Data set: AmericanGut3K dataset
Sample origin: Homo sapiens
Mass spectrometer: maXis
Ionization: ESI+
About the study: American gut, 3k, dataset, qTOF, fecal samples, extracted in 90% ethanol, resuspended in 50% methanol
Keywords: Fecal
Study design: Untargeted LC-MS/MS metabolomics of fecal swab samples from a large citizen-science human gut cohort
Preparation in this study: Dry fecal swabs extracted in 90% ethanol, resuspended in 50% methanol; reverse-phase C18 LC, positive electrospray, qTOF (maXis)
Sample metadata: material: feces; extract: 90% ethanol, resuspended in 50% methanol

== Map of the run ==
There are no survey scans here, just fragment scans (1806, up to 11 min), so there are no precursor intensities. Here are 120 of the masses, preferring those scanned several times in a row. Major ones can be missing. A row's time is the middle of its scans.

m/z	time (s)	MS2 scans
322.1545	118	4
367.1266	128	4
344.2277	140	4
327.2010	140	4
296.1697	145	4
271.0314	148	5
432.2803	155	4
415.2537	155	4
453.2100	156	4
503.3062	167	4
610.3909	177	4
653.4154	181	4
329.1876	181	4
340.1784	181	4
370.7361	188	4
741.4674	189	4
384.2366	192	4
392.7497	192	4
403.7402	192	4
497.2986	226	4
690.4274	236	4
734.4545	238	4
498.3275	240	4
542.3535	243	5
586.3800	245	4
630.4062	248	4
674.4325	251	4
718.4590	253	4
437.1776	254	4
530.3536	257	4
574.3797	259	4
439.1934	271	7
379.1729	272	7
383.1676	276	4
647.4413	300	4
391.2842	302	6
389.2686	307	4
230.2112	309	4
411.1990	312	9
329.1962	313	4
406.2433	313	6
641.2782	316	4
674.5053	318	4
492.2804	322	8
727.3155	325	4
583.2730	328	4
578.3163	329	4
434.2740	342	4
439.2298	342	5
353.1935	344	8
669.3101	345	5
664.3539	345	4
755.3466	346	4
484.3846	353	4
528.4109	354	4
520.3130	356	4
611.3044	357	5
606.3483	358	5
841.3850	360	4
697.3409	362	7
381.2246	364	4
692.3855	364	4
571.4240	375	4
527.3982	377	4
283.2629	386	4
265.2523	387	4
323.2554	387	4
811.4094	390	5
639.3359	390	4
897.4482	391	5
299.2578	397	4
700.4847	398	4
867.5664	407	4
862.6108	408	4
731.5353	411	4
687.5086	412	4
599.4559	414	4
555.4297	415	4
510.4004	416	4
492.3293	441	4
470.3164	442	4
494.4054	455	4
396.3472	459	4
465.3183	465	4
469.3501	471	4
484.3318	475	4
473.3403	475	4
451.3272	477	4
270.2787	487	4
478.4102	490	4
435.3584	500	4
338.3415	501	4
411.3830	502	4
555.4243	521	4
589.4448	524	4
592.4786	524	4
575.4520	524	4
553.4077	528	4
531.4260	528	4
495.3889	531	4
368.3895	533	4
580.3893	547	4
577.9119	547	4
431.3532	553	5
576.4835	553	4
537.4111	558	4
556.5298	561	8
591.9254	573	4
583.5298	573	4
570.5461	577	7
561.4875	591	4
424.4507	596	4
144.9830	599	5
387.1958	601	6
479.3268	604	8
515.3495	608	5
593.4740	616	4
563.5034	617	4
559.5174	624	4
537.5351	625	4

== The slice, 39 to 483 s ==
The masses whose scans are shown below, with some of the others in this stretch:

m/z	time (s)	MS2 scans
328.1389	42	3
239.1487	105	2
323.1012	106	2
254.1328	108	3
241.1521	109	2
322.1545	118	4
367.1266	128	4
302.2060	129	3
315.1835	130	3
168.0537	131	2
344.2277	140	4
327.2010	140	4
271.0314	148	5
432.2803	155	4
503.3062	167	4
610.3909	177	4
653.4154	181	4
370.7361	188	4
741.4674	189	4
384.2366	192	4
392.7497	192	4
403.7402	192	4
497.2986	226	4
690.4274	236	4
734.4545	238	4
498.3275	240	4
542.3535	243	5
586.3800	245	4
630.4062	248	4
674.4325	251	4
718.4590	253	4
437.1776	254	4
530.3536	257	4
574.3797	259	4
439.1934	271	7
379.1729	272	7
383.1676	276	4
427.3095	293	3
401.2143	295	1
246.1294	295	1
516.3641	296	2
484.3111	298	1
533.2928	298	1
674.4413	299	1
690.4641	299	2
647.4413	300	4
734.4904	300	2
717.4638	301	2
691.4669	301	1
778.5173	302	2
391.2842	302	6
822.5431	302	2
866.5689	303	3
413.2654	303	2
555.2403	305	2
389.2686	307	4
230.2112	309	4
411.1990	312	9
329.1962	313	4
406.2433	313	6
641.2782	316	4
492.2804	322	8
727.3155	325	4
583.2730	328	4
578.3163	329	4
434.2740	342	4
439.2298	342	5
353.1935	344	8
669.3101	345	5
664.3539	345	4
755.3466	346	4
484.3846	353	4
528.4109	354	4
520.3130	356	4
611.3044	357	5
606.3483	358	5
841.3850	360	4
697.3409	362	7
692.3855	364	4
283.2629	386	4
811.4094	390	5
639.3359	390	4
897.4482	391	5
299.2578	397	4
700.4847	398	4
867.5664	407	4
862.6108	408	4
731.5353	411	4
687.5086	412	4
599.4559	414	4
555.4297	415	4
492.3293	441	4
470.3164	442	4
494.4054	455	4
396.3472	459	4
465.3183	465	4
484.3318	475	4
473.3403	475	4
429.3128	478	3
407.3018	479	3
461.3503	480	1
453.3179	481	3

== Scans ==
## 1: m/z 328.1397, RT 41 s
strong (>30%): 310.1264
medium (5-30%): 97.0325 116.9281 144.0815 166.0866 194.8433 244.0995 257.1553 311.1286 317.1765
Likely formula C15H21NO7 ([M+H]+, ion C15H22NO7+). Estimated probability 0.92. Class: Carboxylic acids and derivatives. This scan alone may not settle the call.
Peaks: 166.0866 C9H12NO2+ loss of C6H10O5 | 310.1264 C15H20NO6+ loss of H2O

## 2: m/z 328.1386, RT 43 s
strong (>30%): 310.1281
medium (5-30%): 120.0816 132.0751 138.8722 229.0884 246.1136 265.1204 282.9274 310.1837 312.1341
Likely formula C15H21NO7 ([M+H]+, ion C15H22NO7+). This scan alone may not settle the call. Estimated probability 0.75.
Peaks: 310.1281 C15H20NO6+ loss of H2O

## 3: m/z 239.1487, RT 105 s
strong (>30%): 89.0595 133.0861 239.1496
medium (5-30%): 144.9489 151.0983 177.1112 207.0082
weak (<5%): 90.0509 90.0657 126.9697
[M+H]+ of C10H22O6, probably pentaethylene glycol, OCCOCCOCCOCCOCCO. Estimated probability 0.74. Class: Organooxygen compounds.
Candidates for C10H22O6 [M+H]+, with the chance of each: 0.74 pentaethylene glycol, OCCOCCOCCOCCOCCO | 0.26 none of these
Peaks: 89.0595 C4H9O2+ (*CCOCCO) | 239.1496 C10H23O6+ (precursor)

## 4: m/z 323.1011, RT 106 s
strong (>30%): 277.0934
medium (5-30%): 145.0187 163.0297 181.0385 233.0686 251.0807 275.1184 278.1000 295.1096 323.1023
Best ion formula, uncertain: C18H15N2O4+. This scan alone may not settle the call.

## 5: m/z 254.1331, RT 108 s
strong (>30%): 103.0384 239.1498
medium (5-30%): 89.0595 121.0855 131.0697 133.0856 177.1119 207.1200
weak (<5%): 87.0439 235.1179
By mass alone: 121.0855 C5H13O3+, 103.0384 C4H7O3+, 89.0595 C4H9O2+. Possible markers: 89.0595 (polyethylene glycol unit). No confident formula. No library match.

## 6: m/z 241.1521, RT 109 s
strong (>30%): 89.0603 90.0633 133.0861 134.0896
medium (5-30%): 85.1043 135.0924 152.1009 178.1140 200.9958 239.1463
By mass alone: 89.0603 C4H9O2+. Possible markers: 89.0603 (polyethylene glycol unit). No confident formula. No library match.

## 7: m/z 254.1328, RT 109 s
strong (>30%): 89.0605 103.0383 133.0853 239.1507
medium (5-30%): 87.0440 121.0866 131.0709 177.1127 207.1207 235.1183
By mass alone: 103.0383 C4H7O3+, 87.0440 C4H7O2+. No confident formula. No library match.

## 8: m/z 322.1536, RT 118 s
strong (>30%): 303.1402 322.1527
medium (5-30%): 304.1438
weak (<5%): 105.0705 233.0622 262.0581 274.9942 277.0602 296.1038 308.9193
Best ion formula, uncertain: C19H20N3O2+. This scan alone may not settle the call.

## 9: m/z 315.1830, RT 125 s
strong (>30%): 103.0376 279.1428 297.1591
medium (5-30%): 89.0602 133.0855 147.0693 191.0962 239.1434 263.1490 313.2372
By mass alone: 89.0602 C4H9O2+. Possible markers: 89.0602 (polyethylene glycol unit). No confident formula. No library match.

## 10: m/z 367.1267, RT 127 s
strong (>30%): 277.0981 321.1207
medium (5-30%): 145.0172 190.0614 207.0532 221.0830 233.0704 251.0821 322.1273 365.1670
Likely formula C20H18N2O5 ([M+H]+, ion C20H19N2O5+). This scan alone may not settle the call. Estimated probability 0.73.
Peaks: 207.0532 C10H9NO4+• | 233.0704 C15H9N2O+ loss of C5H10O4 | 251.0821 C15H11N2O2+ loss of C5H8O3 | 277.0981 C17H13N2O2+ loss of C3H6O3 | 321.1207 C19H17N2O3+ loss of CH2O2

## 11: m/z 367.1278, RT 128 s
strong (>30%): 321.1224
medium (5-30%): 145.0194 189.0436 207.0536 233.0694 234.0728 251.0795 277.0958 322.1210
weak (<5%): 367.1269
Best ion formula, uncertain: C20H19N2O5+. This scan alone may not settle the call. Estimated probability 0.90.
Peaks: 207.0536 C13H7N2O+ loss of C7H12O4 | 233.0694 C15H9N2O+ loss of C5H10O4 | 251.0795 C15H11N2O2+ loss of C5H8O3 | 277.0958 C17H13N2O2+ loss of C3H6O3 | 321.1224 C19H17N2O3+ loss of CH2O2 | 367.1269 C20H19N2O5+ (precursor)

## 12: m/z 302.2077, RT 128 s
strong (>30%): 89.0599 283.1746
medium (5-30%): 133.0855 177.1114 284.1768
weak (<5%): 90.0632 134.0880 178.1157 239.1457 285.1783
Probably not a sample metabolite as such: magnesium adduct ion, MgC16H31O2Na+. Estimated probability 0.53.

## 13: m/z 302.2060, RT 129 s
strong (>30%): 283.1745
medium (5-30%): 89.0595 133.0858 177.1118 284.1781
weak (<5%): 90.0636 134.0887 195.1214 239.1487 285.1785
Probably not a sample metabolite as such: magnesium adduct ion, MgC16H31O2Na+. Estimated probability 0.53.

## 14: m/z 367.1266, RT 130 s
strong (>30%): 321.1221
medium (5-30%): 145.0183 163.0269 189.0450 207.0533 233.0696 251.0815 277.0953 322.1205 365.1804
Likely formula C20H18N2O5 ([M+H]+, ion C20H19N2O5+). This scan alone may not settle the call. Estimated probability 0.75.
Peaks: 233.0696 C15H9N2O+ loss of C5H10O4 | 251.0815 C15H11N2O2+ loss of C5H8O3 | 277.0953 C17H13N2O2+ loss of C3H6O3 | 321.1221 C19H17N2O3+ loss of CH2O2

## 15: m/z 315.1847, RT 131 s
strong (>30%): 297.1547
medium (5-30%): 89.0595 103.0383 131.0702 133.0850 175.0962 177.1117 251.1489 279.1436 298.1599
Probably not a sample metabolite as such: magnesium adduct ion, MgC15H31O3S+. Estimated probability 0.50.

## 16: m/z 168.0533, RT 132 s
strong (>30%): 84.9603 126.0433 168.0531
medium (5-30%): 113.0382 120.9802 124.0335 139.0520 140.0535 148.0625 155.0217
Neutral losses: C2H2O to 126.0433. By mass alone: 113.0382 C9H5+. No confident formula. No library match.

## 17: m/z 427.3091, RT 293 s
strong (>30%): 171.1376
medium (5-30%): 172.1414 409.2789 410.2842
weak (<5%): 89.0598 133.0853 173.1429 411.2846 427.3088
Formula candidates: C22H43N4O2S+ 0.31; C25H39N4O2+ 0.19. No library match.

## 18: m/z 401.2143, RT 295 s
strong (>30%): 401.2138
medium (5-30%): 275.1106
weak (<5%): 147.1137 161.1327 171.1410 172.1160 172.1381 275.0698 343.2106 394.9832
Likely formula C18H34O8 ([M+Na]+, ion C18H34NaO8+). Estimated probability 0.93. Class: Carboxylic acids and derivatives. This scan alone may not settle the call.
Candidates for C18H34O8 [M+Na]+, with the chance of each: 0.44 CCCCCCCC(=O)OCCOCCOCCOCCOCC(=O)O | 0.23 CCCCC(CC)C(=O)OCCOCCOCCOCCOCC(=O)O | 0.33 none of these
Peaks: 161.1327 C12H17+ | 401.2138 C18H34NaO8+ (precursor)

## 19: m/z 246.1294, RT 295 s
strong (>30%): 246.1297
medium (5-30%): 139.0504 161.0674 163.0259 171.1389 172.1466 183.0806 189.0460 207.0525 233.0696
No confident formula. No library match.

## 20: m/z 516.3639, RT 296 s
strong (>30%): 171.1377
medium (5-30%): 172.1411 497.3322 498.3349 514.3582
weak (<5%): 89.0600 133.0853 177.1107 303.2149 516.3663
Formula candidates: C26H50N3O7+ 0.08. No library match.

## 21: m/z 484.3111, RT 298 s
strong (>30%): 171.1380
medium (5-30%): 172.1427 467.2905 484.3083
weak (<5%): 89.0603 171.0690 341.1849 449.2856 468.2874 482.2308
Best ion formula, uncertain: C22H46NO10+. Another ion of the same compound would help confirm this. Estimated probability 0.57.
Peaks: 171.1380 C10H19O2+ | 484.3083 C22H46NO10+ (precursor)

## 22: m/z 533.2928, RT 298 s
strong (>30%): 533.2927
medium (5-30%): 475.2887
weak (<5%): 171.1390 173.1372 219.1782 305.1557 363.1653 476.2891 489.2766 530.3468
Best ion formula, uncertain: C24H46NaO11+. This scan alone may not settle the call.

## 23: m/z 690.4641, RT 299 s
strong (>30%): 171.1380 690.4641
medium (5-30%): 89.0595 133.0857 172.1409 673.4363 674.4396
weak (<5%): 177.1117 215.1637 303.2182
[M+NH4]+ of C32H64O14, probably CCCCCCCC(=O)OCCOCCOCCOCCOCCOCCOCCOCCOCCOCCOCCOCCO. Estimated probability 0.78. Class: Fatty Acyls.
Candidates for C32H64O14 [M+NH4]+, with the chance of each: 0.78 CCCCCCCC(=O)OCCOCCOCCOCCOCCOCCOCCOCCOCCOCCOCCOCCO | 0.22 none of these
Peaks: 89.0595 C4H9O2+ (*CCOCCO) | 171.1380 C10H19O2+ (*CCOC(=O)CCCCCCC) | 673.4363 C32H65O14+ loss of NH3 | 690.4641 C32H68NO14+ (precursor)

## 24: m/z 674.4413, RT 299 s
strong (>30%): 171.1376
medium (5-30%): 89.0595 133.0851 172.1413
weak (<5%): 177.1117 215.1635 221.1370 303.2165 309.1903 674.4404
By mass alone: 89.0595 C4H9O2+. Formula candidates: C42H60NO6+ 0.11. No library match.

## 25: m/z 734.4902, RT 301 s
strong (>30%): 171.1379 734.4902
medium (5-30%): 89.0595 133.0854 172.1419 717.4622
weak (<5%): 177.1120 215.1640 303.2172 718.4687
[M+NH4]+ of C34H68O15, probably CCCCCCCC(=O)OCCOCCOCCOCCOCCOCCOCCOCCOCCOCCOCCOCCOCCO. Estimated probability 0.74. Class: Fatty Acyls.
Candidates for C34H68O15 [M+NH4]+, with the chance of each: 0.74 CCCCCCCC(=O)OCCOCCOCCOCCOCCOCCOCCOCCOCCOCCOCCOCCOCCO | 0.04 CCCCC(CC)C(=O)OCCOCCOCCOCCOCCOCCOCCOCCOCCOCCOCCOCCOCCO | 0.22 none of these
Peaks: 89.0595 C4H9O2+ (*CCOCCO) | 171.1379 C10H19O2+ (*CCOC(=O)CCCCCCC) | 717.4622 C34H69O15+ loss of NH3 | 734.4902 C34H72NO15+ (precursor)

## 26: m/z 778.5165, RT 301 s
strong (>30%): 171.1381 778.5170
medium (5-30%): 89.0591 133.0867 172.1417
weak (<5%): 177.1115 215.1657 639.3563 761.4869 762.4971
[M+NH4]+ of C36H72O16, probably CCCCCCCC(=O)OCCOCCOCCOCCOCCOCCOCCOCCOCCOCCOCCOCCOCCOCCO. Estimated probability 0.72. Class: Fatty Acyls.
Candidates for C36H72O16 [M+NH4]+, with the chance of each: 0.72 CCCCCCCC(=O)OCCOCCOCCOCCOCCOCCOCCOCCOCCOCCOCCOCCOCCOCCO | 0.04 CCCCC(CC)C(=O)OCCOCCOCCOCCOCCOCCOCCOCCOCCOCCOCCOCCOCCOCCO | 0.24 none of these
Peaks: 89.0591 C4H9O2+ (*CCOCCO) | 171.1381 C10H19O2+ (*CCOC(=O)CCCCCCC) | 761.4869 C36H73O16+ loss of NH3 | 778.5170 C36H76NO16+ (precursor)

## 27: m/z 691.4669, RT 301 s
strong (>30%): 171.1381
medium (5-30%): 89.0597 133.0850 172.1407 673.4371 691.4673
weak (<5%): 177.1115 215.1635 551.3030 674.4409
[M+NH4]+ of C32H64O14, probably CCCCCCCC(=O)OCCOCCOCCOCCOCCOCCOCCOCCOCCOCCOCCOCCO. Estimated probability 0.70. Class: Fatty Acyls. What was isolated is the M+1 isotope of that ion.

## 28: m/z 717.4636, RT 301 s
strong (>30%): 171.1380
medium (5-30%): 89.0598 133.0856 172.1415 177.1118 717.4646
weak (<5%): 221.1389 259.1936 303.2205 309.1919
Elutes with scan 25, and the two masses fit one molecule, C34H68O15, as [M+NH4]+ there and [M+H]+ here. [M+H]+ of C34H68O15, probably CCCCCCCC(=O)OCCOCCOCCOCCOCCOCCOCCOCCOCCOCCOCCOCCOCCO. Estimated probability 0.75. Class: Fatty Acyls.
Candidates for C34H68O15 [M+H]+, with the chance of each: 0.75 CCCCCCCC(=O)OCCOCCOCCOCCOCCOCCOCCOCCOCCOCCOCCOCCOCCO | 0.25 none of these
Peaks: 89.0598 C4H9O2+ (*CCOCCO) | 171.1380 C10H19O2+ (*CCOC(=O)CCCCCCC) | 717.4646 C34H69O15+ (precursor)

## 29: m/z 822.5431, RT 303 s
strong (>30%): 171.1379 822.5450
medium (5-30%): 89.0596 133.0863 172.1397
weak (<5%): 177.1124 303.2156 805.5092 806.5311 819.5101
[M+NH4]+ of C38H76O17, probably CCCCCCCC(=O)OCCOCCOCCOCCOCCOCCOCCOCCOCCOCCOCCOCCOCCOCCOCCO. Estimated probability 0.73. Class: Fatty Acyls.
Candidates for C38H76O17 [M+NH4]+, with the chance of each: 0.73 CCCCCCCC(=O)OCCOCCOCCOCCOCCOCCOCCOCCOCCOCCOCCOCCOCCOCCOCCO | 0.04 CCCCC(CC)C(=O)OCCOCCOCCOCCOCCOCCOCCOCCOCCOCCOCCOCCOCCOCCOCCO | 0.23 none of these
Peaks: 89.0596 C4H9O2+ (*CCOCCO) | 171.1379 C10H19O2+ (*CCOC(=O)CCCCCCC) | 805.5092 C38H77O17+ loss of NH3 | 822.5450 C38H80NO17+ (precursor)

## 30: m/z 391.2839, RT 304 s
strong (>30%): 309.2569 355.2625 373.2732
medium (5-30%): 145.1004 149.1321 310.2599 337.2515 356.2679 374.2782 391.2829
Level 2: 12-Ketolithocholic acid | C24H38O4 | [M+H]+ | CC(CCC(=O)O)C1CCC2C3CCC4CC(O)CCC4(C)C3CC(=O)C12C. Belongs to Steroids and steroid derivatives.
Peaks: 145.1004 C11H13+ | 149.1321 C11H17+ | 309.2569 C23H33+ | 337.2515 C24H33O+ loss of 3 H2O | 355.2625 C24H35O2+ loss of 2 H2O | 373.2732 C24H37O3+ loss of H2O | 391.2829 C24H39O4+ (precursor)

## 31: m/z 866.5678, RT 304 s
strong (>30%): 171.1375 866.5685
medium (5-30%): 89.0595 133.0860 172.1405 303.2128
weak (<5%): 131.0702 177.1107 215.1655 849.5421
[M+NH4]+ of C40H80O18, probably CCCCCCCC(=O)OCCOCCOCCOCCOCCOCCOCCOCCOCCOCCOCCOCCOCCOCCOCCOCCO. Estimated probability 0.71. Class: Fatty Acyls.
Candidates for C40H80O18 [M+NH4]+, with the chance of each: 0.71 CCCCCCCC(=O)OCCOCCOCCOCCOCCOCCOCCOCCOCCOCCOCCOCCOCCOCCOCCOCCO | 0.29 none of these
Peaks: 89.0595 C4H9O2+ (*CCOCCO) | 171.1375 C10H19O2+ (*CCOC(=O)CCCCCCC) | 866.5685 C40H84NO18+ (precursor)

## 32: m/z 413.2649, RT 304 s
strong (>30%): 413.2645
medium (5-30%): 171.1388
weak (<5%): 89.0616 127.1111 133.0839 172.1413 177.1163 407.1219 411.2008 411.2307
Appears at about the same time as scan 30, and the two masses fit one molecule, C24H38O4, as [M+H]+ there and [M+Na]+ here. So this ion is probably C24H38NaO4+.

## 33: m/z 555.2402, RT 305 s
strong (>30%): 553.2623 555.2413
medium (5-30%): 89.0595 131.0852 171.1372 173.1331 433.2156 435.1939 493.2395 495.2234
Best ion formula, uncertain: C25H40NaO12+. Another ion of the same compound would help confirm this. Estimated probability 0.76.
Peaks: 89.0595 C4H9O2+ | 131.0852 C10H11+ | 171.1372 C10H19O2+ | 173.1331 C13H17+ | 493.2395 C24H38NaO9+ loss of CH2O3 | 495.2234 C25H35O10+ | 555.2413 C25H40NaO12+ (precursor)

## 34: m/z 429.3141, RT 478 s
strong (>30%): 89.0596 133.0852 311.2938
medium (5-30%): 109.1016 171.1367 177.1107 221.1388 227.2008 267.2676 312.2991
By mass alone: 109.1016 C8H13+, 89.0596 C4H9O2+. Possible markers: 89.0596 (polyethylene glycol unit). No confident formula. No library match.

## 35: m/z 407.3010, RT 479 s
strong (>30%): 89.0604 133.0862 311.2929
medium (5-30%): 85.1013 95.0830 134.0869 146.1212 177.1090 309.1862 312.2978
Likely formula C21H42O7 ([M+H]+, ion C21H43O7+). Estimated probability 0.71.
Peaks: 85.1013 C6H13+ | 89.0604 C4H9O2+ | 311.2929 C20H39O2+ loss of CH4O5

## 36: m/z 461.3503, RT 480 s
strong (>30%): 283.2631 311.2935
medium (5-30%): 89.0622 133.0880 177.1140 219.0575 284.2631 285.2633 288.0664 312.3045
Best ion formula, uncertain: C25H49O7+. This scan alone may not settle the call. Estimated probability 0.69.
Peaks: 283.2631 C18H35O2+ loss of C7H14O5 | 311.2935 C20H39O2+ loss of C5H10O5

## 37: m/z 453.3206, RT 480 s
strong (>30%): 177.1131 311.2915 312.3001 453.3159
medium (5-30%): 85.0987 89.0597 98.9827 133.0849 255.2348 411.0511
Neutral losses: C2H8NO4P to 312.3001. By mass alone: 89.0597 C4H9O2+. Possible markers: 89.0597 (polyethylene glycol unit). No confident formula. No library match.

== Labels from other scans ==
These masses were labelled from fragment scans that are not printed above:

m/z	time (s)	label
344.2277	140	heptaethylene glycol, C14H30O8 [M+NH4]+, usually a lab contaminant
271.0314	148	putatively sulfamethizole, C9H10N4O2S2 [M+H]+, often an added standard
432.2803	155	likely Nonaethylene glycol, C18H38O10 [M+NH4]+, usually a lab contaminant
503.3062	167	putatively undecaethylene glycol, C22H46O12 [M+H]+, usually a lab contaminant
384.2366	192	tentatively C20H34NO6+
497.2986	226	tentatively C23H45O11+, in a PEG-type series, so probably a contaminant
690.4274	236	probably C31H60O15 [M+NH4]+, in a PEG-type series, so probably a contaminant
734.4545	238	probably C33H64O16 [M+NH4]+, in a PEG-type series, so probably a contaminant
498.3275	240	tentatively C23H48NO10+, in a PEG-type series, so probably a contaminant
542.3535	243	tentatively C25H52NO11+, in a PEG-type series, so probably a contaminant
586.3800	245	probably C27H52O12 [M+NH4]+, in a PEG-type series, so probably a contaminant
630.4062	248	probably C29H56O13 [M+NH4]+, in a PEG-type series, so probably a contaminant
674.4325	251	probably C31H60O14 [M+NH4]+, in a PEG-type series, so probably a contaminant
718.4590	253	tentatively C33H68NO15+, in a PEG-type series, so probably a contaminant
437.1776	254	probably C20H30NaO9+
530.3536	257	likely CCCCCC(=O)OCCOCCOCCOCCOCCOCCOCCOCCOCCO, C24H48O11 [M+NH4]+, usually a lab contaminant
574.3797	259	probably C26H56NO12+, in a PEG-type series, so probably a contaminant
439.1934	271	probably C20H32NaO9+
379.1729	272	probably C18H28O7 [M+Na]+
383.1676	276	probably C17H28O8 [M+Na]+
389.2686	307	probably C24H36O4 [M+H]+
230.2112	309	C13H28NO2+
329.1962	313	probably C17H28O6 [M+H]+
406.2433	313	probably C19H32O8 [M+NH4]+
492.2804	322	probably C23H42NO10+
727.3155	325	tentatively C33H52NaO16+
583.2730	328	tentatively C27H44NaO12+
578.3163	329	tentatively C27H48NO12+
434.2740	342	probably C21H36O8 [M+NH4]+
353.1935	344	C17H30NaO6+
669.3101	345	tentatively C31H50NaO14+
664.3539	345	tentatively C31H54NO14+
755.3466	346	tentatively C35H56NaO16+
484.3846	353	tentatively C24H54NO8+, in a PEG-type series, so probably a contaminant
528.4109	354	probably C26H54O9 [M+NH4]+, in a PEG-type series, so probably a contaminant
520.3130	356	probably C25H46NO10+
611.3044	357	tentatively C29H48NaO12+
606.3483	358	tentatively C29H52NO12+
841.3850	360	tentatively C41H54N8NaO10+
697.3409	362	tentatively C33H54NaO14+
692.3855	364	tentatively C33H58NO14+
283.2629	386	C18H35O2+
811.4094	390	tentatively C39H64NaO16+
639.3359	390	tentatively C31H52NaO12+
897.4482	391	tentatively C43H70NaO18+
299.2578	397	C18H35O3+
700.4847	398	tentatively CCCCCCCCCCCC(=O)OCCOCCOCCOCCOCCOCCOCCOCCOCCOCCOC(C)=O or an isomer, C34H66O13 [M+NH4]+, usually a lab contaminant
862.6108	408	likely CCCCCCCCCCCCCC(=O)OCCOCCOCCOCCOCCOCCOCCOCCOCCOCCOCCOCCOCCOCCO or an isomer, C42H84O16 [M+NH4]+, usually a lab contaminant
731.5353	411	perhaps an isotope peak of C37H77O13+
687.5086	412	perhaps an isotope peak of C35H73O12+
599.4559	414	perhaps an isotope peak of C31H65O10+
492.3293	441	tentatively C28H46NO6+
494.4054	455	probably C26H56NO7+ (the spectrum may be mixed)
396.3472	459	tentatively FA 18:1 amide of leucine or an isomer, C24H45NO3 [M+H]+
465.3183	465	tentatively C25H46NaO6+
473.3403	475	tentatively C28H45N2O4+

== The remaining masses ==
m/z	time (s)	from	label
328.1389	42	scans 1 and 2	probably C15H21NO7 [M+H]+
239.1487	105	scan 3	likely pentaethylene glycol, C10H22O6 [M+H]+, usually a lab contaminant
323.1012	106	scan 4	tentatively C18H15N2O4+
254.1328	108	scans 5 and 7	not assigned
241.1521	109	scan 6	not assigned
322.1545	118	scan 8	tentatively C19H20N3O2+
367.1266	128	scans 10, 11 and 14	probably C20H18N2O5 [M+H]+
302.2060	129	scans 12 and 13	probably a magnesium adduct ion
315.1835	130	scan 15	probably a magnesium adduct ion
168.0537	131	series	likely an ethoxylated polymer, in a series 44.026 Da apart in neutral mass
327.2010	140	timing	probably [M+H]+ of the molecule that gives 344.2277 (heptaethylene glycol), usually a lab contaminant
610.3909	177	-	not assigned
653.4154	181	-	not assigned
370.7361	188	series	likely an ethoxylated polymer, in a series 44.026 Da apart in neutral mass
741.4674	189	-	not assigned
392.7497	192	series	likely an ethoxylated polymer, in a series 44.026 Da apart in neutral mass
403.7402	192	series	likely an ethoxylated polymer, in a series 44.026 Da apart in neutral mass
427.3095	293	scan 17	not assigned
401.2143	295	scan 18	probably C18H34O8 [M+Na]+
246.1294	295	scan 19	not assigned
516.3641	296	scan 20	not assigned
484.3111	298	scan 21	tentatively C22H46NO10+
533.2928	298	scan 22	tentatively C24H46NaO11+
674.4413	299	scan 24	not assigned
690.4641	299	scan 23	likely CCCCCCCC(=O)OCCOCCOCCOCCOCCOCCOCCOCCOCCOCCOCCOCCO, C32H64O14 [M+NH4]+, usually a lab contaminant
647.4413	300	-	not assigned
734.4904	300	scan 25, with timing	probably [M+NH4]+ of the molecule that gives 717.4638 (C34H68O15), usually a lab contaminant
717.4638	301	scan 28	likely CCCCCCCC(=O)OCCOCCOCCOCCOCCOCCOCCOCCOCCOCCOCCOCCOCCO, C34H68O15 [M+H]+, usually a lab contaminant
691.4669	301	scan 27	perhaps an isotope peak of C32H68NO14+
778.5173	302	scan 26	likely CCCCCCCC(=O)OCCOCCOCCOCCOCCOCCOCCOCCOCCOCCOCCOCCOCCOCCO, C36H72O16 [M+NH4]+, usually a lab contaminant
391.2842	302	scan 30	putatively 12-Ketolithocholic acid, C24H38O4 [M+H]+
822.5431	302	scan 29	likely CCCCCCCC(=O)OCCOCCOCCOCCOCCOCCOCCOCCOCCOCCOCCOCCOCCOCCOCCO, C38H76O17 [M+NH4]+, usually a lab contaminant
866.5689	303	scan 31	likely CCCCCCCC(=O)OCCOCCOCCOCCOCCOCCOCCOCCOCCOCCOCCOCCOCCOCCOCCOCCO, C40H80O18 [M+NH4]+, usually a lab contaminant
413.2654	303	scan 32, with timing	probably [M+Na]+ of the molecule that gives 391.2842 (putatively 12-Ketolithocholic acid)
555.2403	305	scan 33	tentatively C25H40NaO12+
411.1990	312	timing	probably [M+Na]+ of the molecule that gives 406.2433 (C19H32O8)
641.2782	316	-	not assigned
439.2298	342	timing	probably [M+Na]+ of the molecule that gives 434.2740 (C21H36O8)
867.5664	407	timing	probably [M+Na]+ of the molecule that gives 862.6108 (C42H84O16), usually a lab contaminant
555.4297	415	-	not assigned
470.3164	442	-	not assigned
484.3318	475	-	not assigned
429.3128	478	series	likely an ethoxylated polymer, in a series 44.026 Da apart in neutral mass
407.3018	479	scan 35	probably C21H42O7 [M+H]+, in a PEG-type series, so probably a contaminant
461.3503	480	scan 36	tentatively C25H49O7+
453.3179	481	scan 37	not assigned

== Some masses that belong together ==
- At 140 s, 2 masses probably come from one molecule, heptaethylene glycol (C14H30O8), usually a lab contaminant: 344.2277 [M+NH4]+ and 327.2010 [M+H]+.
- At 301 s, 2 masses probably come from one molecule, likely CCCCCCCC(=O)OCCOCCOCCOCCOCCOCCOCCOCCOCCOCCOCCOCCOCCO (C34H68O15), usually a lab contaminant: 717.4638 [M+H]+ and 734.4904 [M+NH4]+.
- At 302 s, 2 masses probably come from one molecule, putatively 12-Ketolithocholic acid (C24H38O4): 391.2842 [M+H]+ and 413.2654 [M+Na]+.
- At 313 s, 2 masses probably come from one molecule, C19H32O8: 406.2433 [M+NH4]+ and 411.1990 [M+Na]+.
- At 342 s, 2 masses probably come from one molecule, C21H36O8: 434.2740 [M+NH4]+ and 439.2298 [M+Na]+.
- At 408 s, 2 masses probably come from one molecule, likely CCCCCCCCCCCCCC(=O)OCCOCCOCCOCCOCCOCCOCCOCCOCCOCCOCCOCCOCCOCCO or an isomer (C42H84O16), usually a lab contaminant: 862.6108 [M+NH4]+ and 867.5664 [M+Na]+.